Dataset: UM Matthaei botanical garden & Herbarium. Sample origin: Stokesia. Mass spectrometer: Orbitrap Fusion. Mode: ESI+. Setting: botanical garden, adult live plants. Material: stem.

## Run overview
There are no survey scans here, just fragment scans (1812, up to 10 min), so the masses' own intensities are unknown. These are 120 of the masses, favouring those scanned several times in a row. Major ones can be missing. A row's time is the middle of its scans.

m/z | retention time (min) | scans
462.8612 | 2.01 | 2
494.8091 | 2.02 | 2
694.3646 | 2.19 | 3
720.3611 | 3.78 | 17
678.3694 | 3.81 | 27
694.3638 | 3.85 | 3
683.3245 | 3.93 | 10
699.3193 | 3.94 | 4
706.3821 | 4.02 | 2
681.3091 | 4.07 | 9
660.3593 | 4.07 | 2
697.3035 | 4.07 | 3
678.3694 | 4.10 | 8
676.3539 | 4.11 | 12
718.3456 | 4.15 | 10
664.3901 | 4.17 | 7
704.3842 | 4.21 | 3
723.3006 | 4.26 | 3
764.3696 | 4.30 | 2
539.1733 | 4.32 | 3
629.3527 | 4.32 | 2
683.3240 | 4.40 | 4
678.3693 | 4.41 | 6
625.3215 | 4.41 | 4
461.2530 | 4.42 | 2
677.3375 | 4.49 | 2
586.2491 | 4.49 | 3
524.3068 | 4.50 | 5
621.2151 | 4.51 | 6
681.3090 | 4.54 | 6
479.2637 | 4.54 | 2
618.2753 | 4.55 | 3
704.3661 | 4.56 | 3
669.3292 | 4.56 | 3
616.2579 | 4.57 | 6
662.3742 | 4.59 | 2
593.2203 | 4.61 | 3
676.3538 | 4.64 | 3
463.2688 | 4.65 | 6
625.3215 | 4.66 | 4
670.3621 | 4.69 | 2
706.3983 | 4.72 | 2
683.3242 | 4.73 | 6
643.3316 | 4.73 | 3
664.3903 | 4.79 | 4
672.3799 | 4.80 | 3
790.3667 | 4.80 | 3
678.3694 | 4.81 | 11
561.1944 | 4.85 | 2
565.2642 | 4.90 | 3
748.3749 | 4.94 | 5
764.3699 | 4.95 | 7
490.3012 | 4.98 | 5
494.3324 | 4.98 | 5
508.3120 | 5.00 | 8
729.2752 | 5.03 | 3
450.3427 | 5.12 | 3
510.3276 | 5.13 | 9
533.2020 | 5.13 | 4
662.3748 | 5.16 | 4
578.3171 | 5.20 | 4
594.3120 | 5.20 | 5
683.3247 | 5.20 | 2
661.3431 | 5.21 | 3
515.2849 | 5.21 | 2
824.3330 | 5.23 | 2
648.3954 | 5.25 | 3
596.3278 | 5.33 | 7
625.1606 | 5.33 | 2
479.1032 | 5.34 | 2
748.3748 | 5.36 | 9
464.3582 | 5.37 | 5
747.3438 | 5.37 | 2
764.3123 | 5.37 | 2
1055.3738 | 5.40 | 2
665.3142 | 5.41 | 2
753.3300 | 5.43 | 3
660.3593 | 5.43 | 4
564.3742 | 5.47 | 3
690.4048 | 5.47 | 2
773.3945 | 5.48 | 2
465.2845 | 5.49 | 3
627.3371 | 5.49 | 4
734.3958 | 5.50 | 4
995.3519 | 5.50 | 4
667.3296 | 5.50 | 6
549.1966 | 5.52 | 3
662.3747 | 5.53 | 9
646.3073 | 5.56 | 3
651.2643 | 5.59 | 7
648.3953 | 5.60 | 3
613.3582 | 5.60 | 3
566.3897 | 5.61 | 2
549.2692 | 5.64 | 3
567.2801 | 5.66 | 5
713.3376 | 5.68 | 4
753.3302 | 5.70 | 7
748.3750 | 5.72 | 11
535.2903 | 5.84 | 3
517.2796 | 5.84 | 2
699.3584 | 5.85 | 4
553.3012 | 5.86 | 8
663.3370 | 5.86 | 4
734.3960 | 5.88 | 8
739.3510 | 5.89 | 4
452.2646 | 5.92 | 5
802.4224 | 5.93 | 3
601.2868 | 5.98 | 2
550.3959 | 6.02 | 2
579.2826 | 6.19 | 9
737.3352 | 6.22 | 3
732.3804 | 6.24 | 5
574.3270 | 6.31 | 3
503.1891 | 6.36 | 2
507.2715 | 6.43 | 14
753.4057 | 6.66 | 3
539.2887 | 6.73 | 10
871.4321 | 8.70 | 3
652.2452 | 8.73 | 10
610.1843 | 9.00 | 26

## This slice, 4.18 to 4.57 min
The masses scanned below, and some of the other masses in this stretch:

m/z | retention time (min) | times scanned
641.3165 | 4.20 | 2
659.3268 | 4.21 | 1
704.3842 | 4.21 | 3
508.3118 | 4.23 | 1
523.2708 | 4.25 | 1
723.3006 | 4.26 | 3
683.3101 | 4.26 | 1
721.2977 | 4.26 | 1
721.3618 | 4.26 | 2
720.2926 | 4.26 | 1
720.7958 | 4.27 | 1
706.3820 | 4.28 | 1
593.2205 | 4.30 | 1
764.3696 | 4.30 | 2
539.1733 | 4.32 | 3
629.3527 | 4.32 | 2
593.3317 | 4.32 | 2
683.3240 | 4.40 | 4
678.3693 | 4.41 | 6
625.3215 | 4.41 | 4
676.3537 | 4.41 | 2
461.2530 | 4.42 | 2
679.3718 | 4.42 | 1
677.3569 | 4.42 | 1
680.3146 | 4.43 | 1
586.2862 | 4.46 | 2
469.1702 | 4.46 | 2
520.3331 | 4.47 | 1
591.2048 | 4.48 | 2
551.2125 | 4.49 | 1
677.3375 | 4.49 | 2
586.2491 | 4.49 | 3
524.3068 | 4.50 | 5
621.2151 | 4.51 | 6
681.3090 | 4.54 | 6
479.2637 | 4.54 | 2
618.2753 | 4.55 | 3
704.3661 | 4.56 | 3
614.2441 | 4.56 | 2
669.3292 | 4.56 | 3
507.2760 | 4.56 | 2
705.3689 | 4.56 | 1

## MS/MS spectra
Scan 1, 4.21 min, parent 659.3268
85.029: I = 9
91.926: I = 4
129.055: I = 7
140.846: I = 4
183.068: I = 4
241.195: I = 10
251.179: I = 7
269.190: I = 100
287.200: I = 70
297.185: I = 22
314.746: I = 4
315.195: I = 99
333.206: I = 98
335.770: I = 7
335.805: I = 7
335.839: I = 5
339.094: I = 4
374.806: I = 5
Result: Likely formula C32H50O14 ([M+H]+, ion C32H51O14+). Estimated probability 0.86. Class: Prenol lipids.
Peak formulas, by exact mass:
- m/z 339.094 C12H19O11+
- m/z 333.206 C20H29O4+
- m/z 315.195 C20H27O3+
- m/z 297.185 C20H25O2+
- m/z 287.200 C19H27O2+
- m/z 269.190 C19H25O+
- m/z 251.179 C19H23+
- m/z 241.195 C18H25+
- m/z 129.055 C6H9O3+
- m/z 85.029 C4H5O2+

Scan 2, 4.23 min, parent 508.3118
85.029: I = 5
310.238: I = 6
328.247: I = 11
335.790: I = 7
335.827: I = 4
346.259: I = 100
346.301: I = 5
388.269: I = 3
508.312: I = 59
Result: Ion formula probably C24H46NO10+. Estimated probability 0.66. Class: Fatty Acyls.
Peak formulas, by exact mass:
- m/z 508.312 precursor
- m/z 346.259 C18H36NO5+ (C6H10O5 lost)
- m/z 328.247 C18H34NO4+ (C6H12O6 lost)
- m/z 310.238 C18H32NO3+ (C6H14O7 lost)
- m/z 85.029 C4H5O2+
Structure candidates for C24H45NO10 [M+H]+, most likely first:
- Broussonetine A, O=C(CCCO)CCCCCCCCCC1NC(CO)C(O)C1OC1OC(CO)C(O)C(O)C1O (0.45)
- Broussonetine B, O=C(CCCCO)CCCCCCCCC1NC(CO)C(O)C1OC1OC(CO)C(O)C(O)C1O (0.03)
- O=C(O)CC(CCCCCCCCCC1CCC(O)C(CO)N1)OC1OC(CO)C(O)C(O)C1O (0.03)
- not listed (0.49)

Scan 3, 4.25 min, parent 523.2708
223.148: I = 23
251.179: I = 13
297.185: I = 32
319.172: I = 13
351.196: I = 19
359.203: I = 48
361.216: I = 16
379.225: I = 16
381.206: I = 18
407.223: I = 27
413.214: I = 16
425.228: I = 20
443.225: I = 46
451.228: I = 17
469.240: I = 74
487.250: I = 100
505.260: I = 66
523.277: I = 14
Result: Mass differences fit H2O to 505.260, 2 H2O to 487.250, 3 H2O to 469.240.

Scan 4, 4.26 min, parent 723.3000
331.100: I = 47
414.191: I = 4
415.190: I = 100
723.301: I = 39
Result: Ion formula probably C32H49O18+. What was isolated is the M+2 isotope of that ion.

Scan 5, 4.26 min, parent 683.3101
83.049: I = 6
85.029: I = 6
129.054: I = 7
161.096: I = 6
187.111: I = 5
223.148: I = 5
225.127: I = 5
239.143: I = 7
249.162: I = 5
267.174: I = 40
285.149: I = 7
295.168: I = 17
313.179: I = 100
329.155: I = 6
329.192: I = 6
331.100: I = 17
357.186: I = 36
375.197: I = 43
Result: By mass alone: 85.029 C4H5O2+, 83.049 C5H7O+.

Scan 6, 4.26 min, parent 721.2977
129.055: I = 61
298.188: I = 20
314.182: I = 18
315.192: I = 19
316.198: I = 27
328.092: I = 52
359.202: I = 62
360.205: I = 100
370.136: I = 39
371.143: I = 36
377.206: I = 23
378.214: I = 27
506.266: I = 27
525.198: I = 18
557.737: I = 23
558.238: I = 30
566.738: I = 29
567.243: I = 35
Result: Ranked ion formulas (unconfirmed): C39H49N2O7S2+ 0.27.

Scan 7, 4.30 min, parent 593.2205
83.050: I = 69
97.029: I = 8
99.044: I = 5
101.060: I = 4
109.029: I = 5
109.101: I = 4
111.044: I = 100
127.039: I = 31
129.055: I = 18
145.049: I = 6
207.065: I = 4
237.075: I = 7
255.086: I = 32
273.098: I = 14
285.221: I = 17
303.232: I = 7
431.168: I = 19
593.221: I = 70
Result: Ion formula probably C27H38NaO13+. A better scan would help confirm this. Estimated probability 0.77.
Peak formulas, by exact mass:
- m/z 593.221 precursor
- m/z 431.168 C21H28NaO8+ (C6H10O5 lost)
- m/z 303.232 C20H31O2+
- m/z 285.221 C20H29O+
- m/z 273.098 C12H17O7+
- m/z 255.086 C12H15O6+
- m/z 237.075 C12H13O5+
- m/z 145.049 C6H9O4+
- m/z 129.055 C6H9O3+
- m/z 127.039 C6H7O3+
- m/z 111.044 C6H7O2+
- m/z 109.029 C6H5O2+
- m/z 99.044 C5H7O2+
- m/z 97.029 C5H5O2+
- m/z 83.050 C5H7O+

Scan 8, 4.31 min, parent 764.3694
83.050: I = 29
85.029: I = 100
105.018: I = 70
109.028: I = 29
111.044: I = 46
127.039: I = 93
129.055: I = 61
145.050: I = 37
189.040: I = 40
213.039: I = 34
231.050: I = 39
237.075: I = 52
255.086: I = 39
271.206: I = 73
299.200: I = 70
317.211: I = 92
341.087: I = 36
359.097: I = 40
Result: Likely formula C35H54O17 ([M+NH4]+, ion C35H58NO17+). Estimated probability 0.99. Class: Prenol lipids.
Peak formulas, by exact mass:
- m/z 359.097 C15H19O10+
- m/z 341.087 C15H17O9+
- m/z 317.211 C20H29O3+
- m/z 299.200 C20H27O2+
- m/z 271.206 C19H27O+
- m/z 255.086 C12H15O6+
- m/z 237.075 C12H13O5+
- m/z 231.050 C9H11O7+
- m/z 213.039 C9H9O6+
- m/z 189.040 C7H9O6+
- m/z 145.050 C6H9O4+
- m/z 129.055 C6H9O3+
- m/z 127.039 C6H7O3+
- m/z 111.044 C6H7O2+
- m/z 109.028 C6H5O2+
- m/z 105.018 C3H5O4+
- m/z 85.029 C4H5O2+
- m/z 83.050 C5H7O+

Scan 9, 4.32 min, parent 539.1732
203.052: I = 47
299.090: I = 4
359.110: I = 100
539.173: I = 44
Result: Composition C23H32NaO13+; not identified further. Estimated probability 0.96.
Peak formulas, by exact mass:
- m/z 539.173 precursor
- m/z 359.110 C17H20NaO7+ (C6H12O6 lost)
- m/z 203.052 C6H12NaO6+

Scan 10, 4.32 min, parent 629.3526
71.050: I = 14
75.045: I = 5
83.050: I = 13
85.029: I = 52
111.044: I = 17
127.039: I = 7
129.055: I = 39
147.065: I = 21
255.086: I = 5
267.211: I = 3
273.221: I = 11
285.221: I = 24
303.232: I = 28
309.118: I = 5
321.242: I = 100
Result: Composition C32H53O12+; not identified further. Estimated probability 1.00. Class: Prenol lipids.
Peak formulas, by exact mass:
- m/z 321.242 C20H33O3+
- m/z 309.118 C12H21O9+
- m/z 303.232 C20H31O2+
- m/z 285.221 C20H29O+
- m/z 273.221 C19H29O+
- m/z 255.086 C12H15O6+
- m/z 147.065 C6H11O4+
- m/z 129.055 C6H9O3+
- m/z 127.039 C6H7O3+
- m/z 111.044 C6H7O2+
- m/z 85.029 C4H5O2+
- m/z 83.050 C5H7O+
- m/z 75.045 C3H7O2+
- m/z 71.050 C4H7O+

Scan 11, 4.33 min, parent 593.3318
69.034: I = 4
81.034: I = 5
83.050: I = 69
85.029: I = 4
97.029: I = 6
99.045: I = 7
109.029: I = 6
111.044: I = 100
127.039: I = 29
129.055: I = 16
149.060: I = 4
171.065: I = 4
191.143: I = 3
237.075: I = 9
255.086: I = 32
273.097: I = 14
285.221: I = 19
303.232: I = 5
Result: Composition C32H49O10+; not identified further. Estimated probability 0.99.
Peak formulas, by exact mass:
- m/z 303.232 C20H31O2+
- m/z 285.221 C20H29O+
- m/z 273.097 C12H17O7+
- m/z 255.086 C12H15O6+
- m/z 237.075 C12H13O5+
- m/z 129.055 C6H9O3+
- m/z 127.039 C6H7O3+
- m/z 111.044 C6H7O2+
- m/z 109.029 C6H5O2+
- m/z 99.045 C5H7O2+
- m/z 97.029 C5H5O2+
- m/z 83.050 C5H7O+
- m/z 81.034 C5H5O+

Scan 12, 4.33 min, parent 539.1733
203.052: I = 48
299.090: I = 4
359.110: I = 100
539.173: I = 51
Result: Composition C23H32NaO13+; not identified further. Estimated probability 0.96.
Peak formulas, by exact mass:
- m/z 539.173 precursor
- m/z 359.110 C17H20NaO7+ (C6H12O6 lost)
- m/z 299.090 C15H16NaO5+
- m/z 203.052 C6H12NaO6+

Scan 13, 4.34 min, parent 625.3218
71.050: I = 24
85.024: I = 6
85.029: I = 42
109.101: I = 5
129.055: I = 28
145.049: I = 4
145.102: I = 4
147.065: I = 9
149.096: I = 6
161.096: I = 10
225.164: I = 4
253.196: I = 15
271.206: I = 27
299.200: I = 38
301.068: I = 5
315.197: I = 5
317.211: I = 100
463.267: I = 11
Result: Composition C32H49O12+; not identified further. Estimated probability 1.00. Class: Prenol lipids.
Peak formulas, by exact mass:
- m/z 463.267 C26H39O7+ (C6H10O5 lost)
- m/z 317.211 C20H29O3+
- m/z 315.197 C20H27O3+
- m/z 299.200 C20H27O2+
- m/z 271.206 C19H27O+
- m/z 253.196 C19H25+
- m/z 161.096 C11H13O+
- m/z 149.096 C10H13O+
- m/z 147.065 C6H11O4+
- m/z 129.055 C6H9O3+
- m/z 109.101 C8H13+
- m/z 85.029 C4H5O2+
- m/z 71.050 C4H7O+

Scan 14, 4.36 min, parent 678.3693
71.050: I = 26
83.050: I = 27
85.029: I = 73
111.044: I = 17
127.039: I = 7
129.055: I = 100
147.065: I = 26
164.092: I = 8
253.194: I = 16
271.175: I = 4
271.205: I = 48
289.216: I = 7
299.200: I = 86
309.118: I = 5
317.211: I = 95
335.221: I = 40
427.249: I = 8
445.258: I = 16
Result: Likely formula C32H52O14 ([M+NH4]+, ion C32H56NO14+). Estimated probability 0.93. Class: Prenol lipids.
Peak formulas, by exact mass:
- m/z 335.221 C20H31O4+
- m/z 317.211 C20H29O3+
- m/z 309.118 C12H21O9+
- m/z 299.200 C20H27O2+
- m/z 289.216 C19H29O2+
- m/z 271.205 C19H27O+
- m/z 253.194 C19H25+
- m/z 164.092 C6H14NO4+
- m/z 147.065 C6H11O4+
- m/z 129.055 C6H9O3+
- m/z 127.039 C6H7O3+
- m/z 111.044 C6H7O2+
- m/z 85.029 C4H5O2+
- m/z 83.050 C5H7O+
- m/z 71.050 C4H7O+

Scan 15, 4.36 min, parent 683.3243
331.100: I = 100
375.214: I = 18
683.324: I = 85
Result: Appears at about the same time as scan 14, and together they fit one molecule, C32H52O14, as [M+NH4]+ there and [M+Na]+ here. The ion is then C32H52NaO14+.
Peak formulas, by exact mass:
- m/z 683.324 precursor
- m/z 375.214 C20H32NaO5+
- m/z 331.100 C12H20NaO9+

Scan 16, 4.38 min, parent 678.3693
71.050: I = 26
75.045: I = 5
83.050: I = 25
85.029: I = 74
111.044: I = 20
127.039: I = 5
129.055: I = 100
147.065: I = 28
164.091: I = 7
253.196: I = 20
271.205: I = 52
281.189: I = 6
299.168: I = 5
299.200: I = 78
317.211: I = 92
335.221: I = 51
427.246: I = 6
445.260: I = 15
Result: Likely formula C32H52O14 ([M+NH4]+, ion C32H56NO14+). Estimated probability 0.93. Class: Prenol lipids.
Peak formulas, by exact mass:
- m/z 335.221 C20H31O4+
- m/z 317.211 C20H29O3+
- m/z 299.200 C20H27O2+
- m/z 281.189 C20H25O+
- m/z 271.205 C19H27O+
- m/z 253.196 C19H25+
- m/z 164.091 C6H14NO4+
- m/z 147.065 C6H11O4+
- m/z 129.055 C6H9O3+
- m/z 127.039 C6H7O3+
- m/z 111.044 C6H7O2+
- m/z 85.029 C4H5O2+
- m/z 83.050 C5H7O+
- m/z 75.045 C3H7O2+
- m/z 71.050 C4H7O+

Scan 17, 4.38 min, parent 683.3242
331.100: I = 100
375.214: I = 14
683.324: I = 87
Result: Appears at about the same time as scan 14, and the two masses fit one molecule, C32H52O14, as [M+NH4]+ there and [M+Na]+ here. So this ion is probably C32H52NaO14+.
Peak formulas, by exact mass:
- m/z 683.324 precursor
- m/z 375.214 C20H32NaO5+
- m/z 331.100 C12H20NaO9+

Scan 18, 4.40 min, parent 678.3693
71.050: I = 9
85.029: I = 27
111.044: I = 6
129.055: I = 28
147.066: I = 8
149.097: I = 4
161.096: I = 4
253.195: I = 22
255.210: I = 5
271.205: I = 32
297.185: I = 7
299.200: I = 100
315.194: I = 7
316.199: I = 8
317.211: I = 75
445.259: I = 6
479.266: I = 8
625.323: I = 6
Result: Likely formula C32H52O14 ([M+NH4]+, ion C32H56NO14+). Estimated probability 0.90. Class: Prenol lipids.
Peak formulas, by exact mass:
- m/z 625.323 C32H49O12+ (2 H2O + NH3 lost)
- m/z 317.211 C20H29O3+
- m/z 299.200 C20H27O2+
- m/z 297.185 C20H25O2+
- m/z 271.205 C19H27O+
- m/z 255.210 C19H27+
- m/z 253.195 C19H25+
- m/z 161.096 C11H13O+
- m/z 149.097 C10H13O+
- m/z 147.066 C6H11O4+
- m/z 129.055 C6H9O3+
- m/z 111.044 C6H7O2+
- m/z 85.029 C4H5O2+
- m/z 71.050 C4H7O+

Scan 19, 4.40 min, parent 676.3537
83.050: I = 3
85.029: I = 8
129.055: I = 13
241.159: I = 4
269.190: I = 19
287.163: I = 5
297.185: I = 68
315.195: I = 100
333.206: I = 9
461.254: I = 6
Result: Likely formula C32H50O14 ([M+NH4]+, ion C32H54NO14+). Estimated probability 0.97. Class: Prenol lipids.
Peak formulas, by exact mass:
- m/z 333.206 C20H29O4+
- m/z 315.195 C20H27O3+
- m/z 297.185 C20H25O2+
- m/z 287.163 C18H23O3+
- m/z 269.190 C19H25O+
- m/z 129.055 C6H9O3+
- m/z 85.029 C4H5O2+

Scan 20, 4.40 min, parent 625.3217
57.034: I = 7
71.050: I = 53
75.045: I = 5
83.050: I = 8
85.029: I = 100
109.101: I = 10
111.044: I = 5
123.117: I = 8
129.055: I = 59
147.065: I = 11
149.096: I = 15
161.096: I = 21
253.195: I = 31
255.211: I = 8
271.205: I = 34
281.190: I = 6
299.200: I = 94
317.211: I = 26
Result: Elutes with scan 14, and the two masses fit one molecule, C32H52O14, as [M+NH4]+ there and [M+H-2H2O]+ here. So this ion is probably C32H49O12+.
Peak formulas, by exact mass:
- m/z 317.211 C20H29O3+
- m/z 299.200 C20H27O2+
- m/z 281.190 C20H25O+
- m/z 271.205 C19H27O+
- m/z 255.211 C19H27+
- m/z 253.195 C19H25+
- m/z 161.096 C11H13O+
- m/z 149.096 C10H13O+
- m/z 147.065 C6H11O4+
- m/z 129.055 C6H9O3+
- m/z 123.117 C9H15+
- m/z 111.044 C6H7O2+
- m/z 109.101 C8H13+
- m/z 85.029 C4H5O2+
- m/z 83.050 C5H7O+
- m/z 75.045 C3H7O2+
- m/z 71.050 C4H7O+
- m/z 57.034 C3H5O+

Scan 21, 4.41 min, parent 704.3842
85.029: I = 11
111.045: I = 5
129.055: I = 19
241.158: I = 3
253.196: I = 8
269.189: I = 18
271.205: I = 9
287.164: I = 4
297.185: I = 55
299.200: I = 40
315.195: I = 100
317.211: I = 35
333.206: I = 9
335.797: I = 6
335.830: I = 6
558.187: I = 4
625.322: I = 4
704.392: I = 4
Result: Ranked ion formulas (unconfirmed): C34H58NO14+ 0.48. By mass alone: 129.055 C6H9O3+, 85.029 C4H5O2+.

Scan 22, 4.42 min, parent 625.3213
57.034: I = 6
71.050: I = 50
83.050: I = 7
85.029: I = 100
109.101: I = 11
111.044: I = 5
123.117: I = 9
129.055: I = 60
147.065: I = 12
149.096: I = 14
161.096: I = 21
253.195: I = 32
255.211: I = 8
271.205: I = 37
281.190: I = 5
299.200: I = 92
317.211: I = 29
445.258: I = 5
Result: Comes out with scan 14, and the two masses fit one molecule, C32H52O14, as [M+NH4]+ there and [M+H-2H2O]+ here. That would make the ion C32H49O12+.
Peak formulas, by exact mass:
- m/z 445.258 C26H37O6+ (C6H12O6 lost)
- m/z 317.211 C20H29O3+
- m/z 299.200 C20H27O2+
- m/z 281.190 C20H25O+
- m/z 271.205 C19H27O+
- m/z 255.211 C19H27+
- m/z 253.195 C19H25+
- m/z 161.096 C11H13O+
- m/z 149.096 C10H13O+
- m/z 147.065 C6H11O4+
- m/z 129.055 C6H9O3+
- m/z 123.117 C9H15+
- m/z 111.044 C6H7O2+
- m/z 109.101 C8H13+
- m/z 85.029 C4H5O2+
- m/z 83.050 C5H7O+
- m/z 71.050 C4H7O+
- m/z 57.034 C3H5O+

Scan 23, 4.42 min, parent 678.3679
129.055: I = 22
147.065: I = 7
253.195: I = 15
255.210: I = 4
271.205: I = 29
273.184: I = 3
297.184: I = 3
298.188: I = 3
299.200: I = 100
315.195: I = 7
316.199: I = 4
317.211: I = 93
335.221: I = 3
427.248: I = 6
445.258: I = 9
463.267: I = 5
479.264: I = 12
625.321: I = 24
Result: Likely formula C32H52O14 ([M+NH4]+, ion C32H56NO14+). Estimated probability 0.88. Class: Prenol lipids.
Peak formulas, by exact mass:
- m/z 625.321 C32H49O12+ (2 H2O + NH3 lost)
- m/z 317.211 C20H29O3+
- m/z 315.195 C20H27O3+
- m/z 299.200 C20H27O2+
- m/z 271.205 C19H27O+
- m/z 255.210 C19H27+
- m/z 253.195 C19H25+
- m/z 147.065 C6H11O4+
- m/z 129.055 C6H9O3+

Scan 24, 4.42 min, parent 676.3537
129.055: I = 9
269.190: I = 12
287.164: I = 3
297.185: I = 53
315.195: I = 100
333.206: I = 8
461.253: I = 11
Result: Likely formula C32H50O14 ([M+NH4]+, ion C32H54NO14+). Estimated probability 0.97. Class: Prenol lipids.
Peak formulas, by exact mass:
- m/z 333.206 C20H29O4+
- m/z 315.195 C20H27O3+
- m/z 297.185 C20H25O2+
- m/z 269.190 C19H25O+
- m/z 129.055 C6H9O3+

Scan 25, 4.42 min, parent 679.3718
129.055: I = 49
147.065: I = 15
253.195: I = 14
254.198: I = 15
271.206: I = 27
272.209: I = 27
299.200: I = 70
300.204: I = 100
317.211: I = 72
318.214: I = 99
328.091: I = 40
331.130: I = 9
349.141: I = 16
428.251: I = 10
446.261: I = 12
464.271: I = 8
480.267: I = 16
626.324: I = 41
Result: Ion formula probably C32H56NO14+. What was isolated is the M+1 isotope of that ion.

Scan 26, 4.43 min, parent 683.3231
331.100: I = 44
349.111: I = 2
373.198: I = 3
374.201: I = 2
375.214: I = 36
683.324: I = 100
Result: Comes out with scan 14, and the two masses fit one molecule, C32H52O14, as [M+NH4]+ there and [M+Na]+ here. The ion is then C32H52NaO14+.
Peak formulas, by exact mass:
- m/z 683.324 precursor
- m/z 375.214 C20H32NaO5+
- m/z 373.198 C20H30NaO5+
- m/z 331.100 C12H20NaO9+

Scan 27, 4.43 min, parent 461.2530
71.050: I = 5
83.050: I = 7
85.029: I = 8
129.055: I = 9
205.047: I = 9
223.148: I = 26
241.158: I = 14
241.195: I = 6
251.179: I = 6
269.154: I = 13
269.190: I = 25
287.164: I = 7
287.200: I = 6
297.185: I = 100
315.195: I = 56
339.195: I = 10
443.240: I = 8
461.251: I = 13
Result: Composition C26H37O7+; not identified further. Estimated probability 0.99. Class: Prenol lipids.
Peak formulas, by exact mass:
- m/z 461.251 precursor
- m/z 339.195 C22H27O3+ (C4H10O4 lost)
- m/z 315.195 C20H27O3+ (C6H10O4 lost)
- m/z 297.185 C20H25O2+ (C6H12O5 lost)
- m/z 287.200 C19H27O2+ (C7H10O5 lost)
- m/z 287.164 C18H23O3+ (C8H14O4 lost)
- m/z 269.190 C19H25O+ (C7H12O6 lost)
- m/z 269.154 C18H21O2+ (C8H16O5 lost)
- m/z 251.179 C19H23+
- m/z 241.195 C18H25+
- m/z 241.158 C17H21O+
- m/z 223.148 C17H19+
- m/z 129.055 C6H9O3+
- m/z 85.029 C4H5O2+
- m/z 83.050 C5H7O+
- m/z 71.050 C4H7O+

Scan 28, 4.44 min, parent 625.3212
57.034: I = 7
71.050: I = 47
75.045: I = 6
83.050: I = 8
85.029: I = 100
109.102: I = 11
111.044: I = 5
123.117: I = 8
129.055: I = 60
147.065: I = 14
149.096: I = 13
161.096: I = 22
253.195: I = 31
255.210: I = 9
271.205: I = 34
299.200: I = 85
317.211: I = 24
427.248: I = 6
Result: Appears at about the same time as scan 14, and the two masses fit one molecule, C32H52O14, as [M+NH4]+ there and [M+H-2H2O]+ here. The ion is then C32H49O12+.
Peak formulas, by exact mass:
- m/z 427.248 C26H35O5+ (C6H14O7 lost)
- m/z 317.211 C20H29O3+
- m/z 299.200 C20H27O2+
- m/z 271.205 C19H27O+
- m/z 253.195 C19H25+
- m/z 161.096 C11H13O+
- m/z 149.096 C10H13O+
- m/z 147.065 C6H11O4+
- m/z 129.055 C6H9O3+
- m/z 123.117 C9H15+
- m/z 111.044 C6H7O2+
- m/z 109.102 C8H13+
- m/z 85.029 C4H5O2+
- m/z 83.050 C5H7O+
- m/z 75.045 C3H7O2+
- m/z 71.050 C4H7O+
- m/z 57.034 C3H5O+

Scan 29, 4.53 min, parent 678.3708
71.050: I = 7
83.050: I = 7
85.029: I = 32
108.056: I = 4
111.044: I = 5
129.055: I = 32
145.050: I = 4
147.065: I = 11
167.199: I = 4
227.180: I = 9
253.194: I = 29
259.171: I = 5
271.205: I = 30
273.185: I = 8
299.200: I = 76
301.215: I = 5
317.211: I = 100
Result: Likely formula C32H52O14 ([M+NH4]+, ion C32H56NO14+). Estimated probability 0.92. Class: Prenol lipids.
Peak formulas, by exact mass:
- m/z 317.211 C20H29O3+
- m/z 301.215 C20H29O2+
- m/z 299.200 C20H27O2+
- m/z 273.185 C18H25O2+
- m/z 271.205 C19H27O+
- m/z 253.194 C19H25+
- m/z 227.180 C17H23+
- m/z 147.065 C6H11O4+
- m/z 145.050 C6H9O4+
- m/z 129.055 C6H9O3+
- m/z 111.044 C6H7O2+
- m/z 85.029 C4H5O2+
- m/z 83.050 C5H7O+
- m/z 71.050 C4H7O+

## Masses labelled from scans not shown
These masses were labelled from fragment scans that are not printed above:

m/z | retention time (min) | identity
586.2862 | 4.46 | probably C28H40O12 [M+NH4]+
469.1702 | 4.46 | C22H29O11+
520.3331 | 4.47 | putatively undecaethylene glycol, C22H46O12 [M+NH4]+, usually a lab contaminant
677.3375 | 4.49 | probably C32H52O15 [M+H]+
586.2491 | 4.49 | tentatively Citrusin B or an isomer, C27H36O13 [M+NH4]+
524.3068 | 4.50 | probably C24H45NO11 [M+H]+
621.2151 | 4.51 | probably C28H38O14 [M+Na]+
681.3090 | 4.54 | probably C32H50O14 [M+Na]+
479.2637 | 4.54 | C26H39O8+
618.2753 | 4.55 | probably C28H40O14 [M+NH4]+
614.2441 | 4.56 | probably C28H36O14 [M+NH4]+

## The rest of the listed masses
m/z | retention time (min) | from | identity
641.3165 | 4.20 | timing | probably [M+H-H2O]+ of the molecule that gives 659.3268 (C32H50O14)
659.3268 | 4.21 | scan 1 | probably C32H50O14 [M+H]+
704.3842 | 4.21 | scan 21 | unknown
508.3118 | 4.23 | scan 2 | tentatively C24H46NO10+
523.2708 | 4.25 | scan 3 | unknown
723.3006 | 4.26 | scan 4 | perhaps an isotope peak of C32H49O18+
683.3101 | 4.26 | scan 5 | unknown
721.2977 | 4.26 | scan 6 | unknown
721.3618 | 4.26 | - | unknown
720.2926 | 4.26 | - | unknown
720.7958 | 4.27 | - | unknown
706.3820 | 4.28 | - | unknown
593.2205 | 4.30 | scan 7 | tentatively C27H38NaO13+
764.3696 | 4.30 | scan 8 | probably C35H54O17 [M+NH4]+
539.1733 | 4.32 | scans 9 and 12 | C23H32NaO13+
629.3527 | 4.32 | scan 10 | C32H53O12+
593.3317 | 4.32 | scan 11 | C32H49O10+
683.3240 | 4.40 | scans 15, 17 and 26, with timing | probably [M+Na]+ of the molecule that gives 678.3693 (C32H52O14)
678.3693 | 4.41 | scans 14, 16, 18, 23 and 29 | probably C32H52O14 [M+NH4]+
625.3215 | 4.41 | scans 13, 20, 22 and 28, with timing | probably [M+H-2H2O]+ of the molecule that gives 678.3693 (C32H52O14)
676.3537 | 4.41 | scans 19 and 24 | probably C32H50O14 [M+NH4]+
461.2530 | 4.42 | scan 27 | C26H37O7+
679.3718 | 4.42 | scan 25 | perhaps an isotope peak of C32H56NO14+
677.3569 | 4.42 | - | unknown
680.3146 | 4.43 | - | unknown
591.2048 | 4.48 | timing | probably [M+Na]+ of the molecule that gives 586.2491 (tentatively Citrusin B or an isomer)
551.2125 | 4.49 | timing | probably [M+H-H2O]+ of the molecule that gives 586.2491 (tentatively Citrusin B or an isomer)
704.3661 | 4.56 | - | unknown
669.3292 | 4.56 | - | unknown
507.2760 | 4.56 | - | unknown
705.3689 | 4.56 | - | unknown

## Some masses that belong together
- At 4.21 min, 2 masses probably come from one molecule, C32H50O14: 659.3268 [M+H]+ and 641.3165 [M+H-H2O]+.
- At 4.41 min, 3 masses probably come from one molecule, C32H52O14: 678.3693 [M+NH4]+, 683.3240 [M+Na]+ and 625.3215 [M+H-2H2O]+.
- At 4.49 min, 3 masses probably come from one molecule, tentatively Citrusin B or an isomer (C27H36O13): 586.2491 [M+NH4]+, 591.2048 [M+Na]+ and 551.2125 [M+H-H2O]+.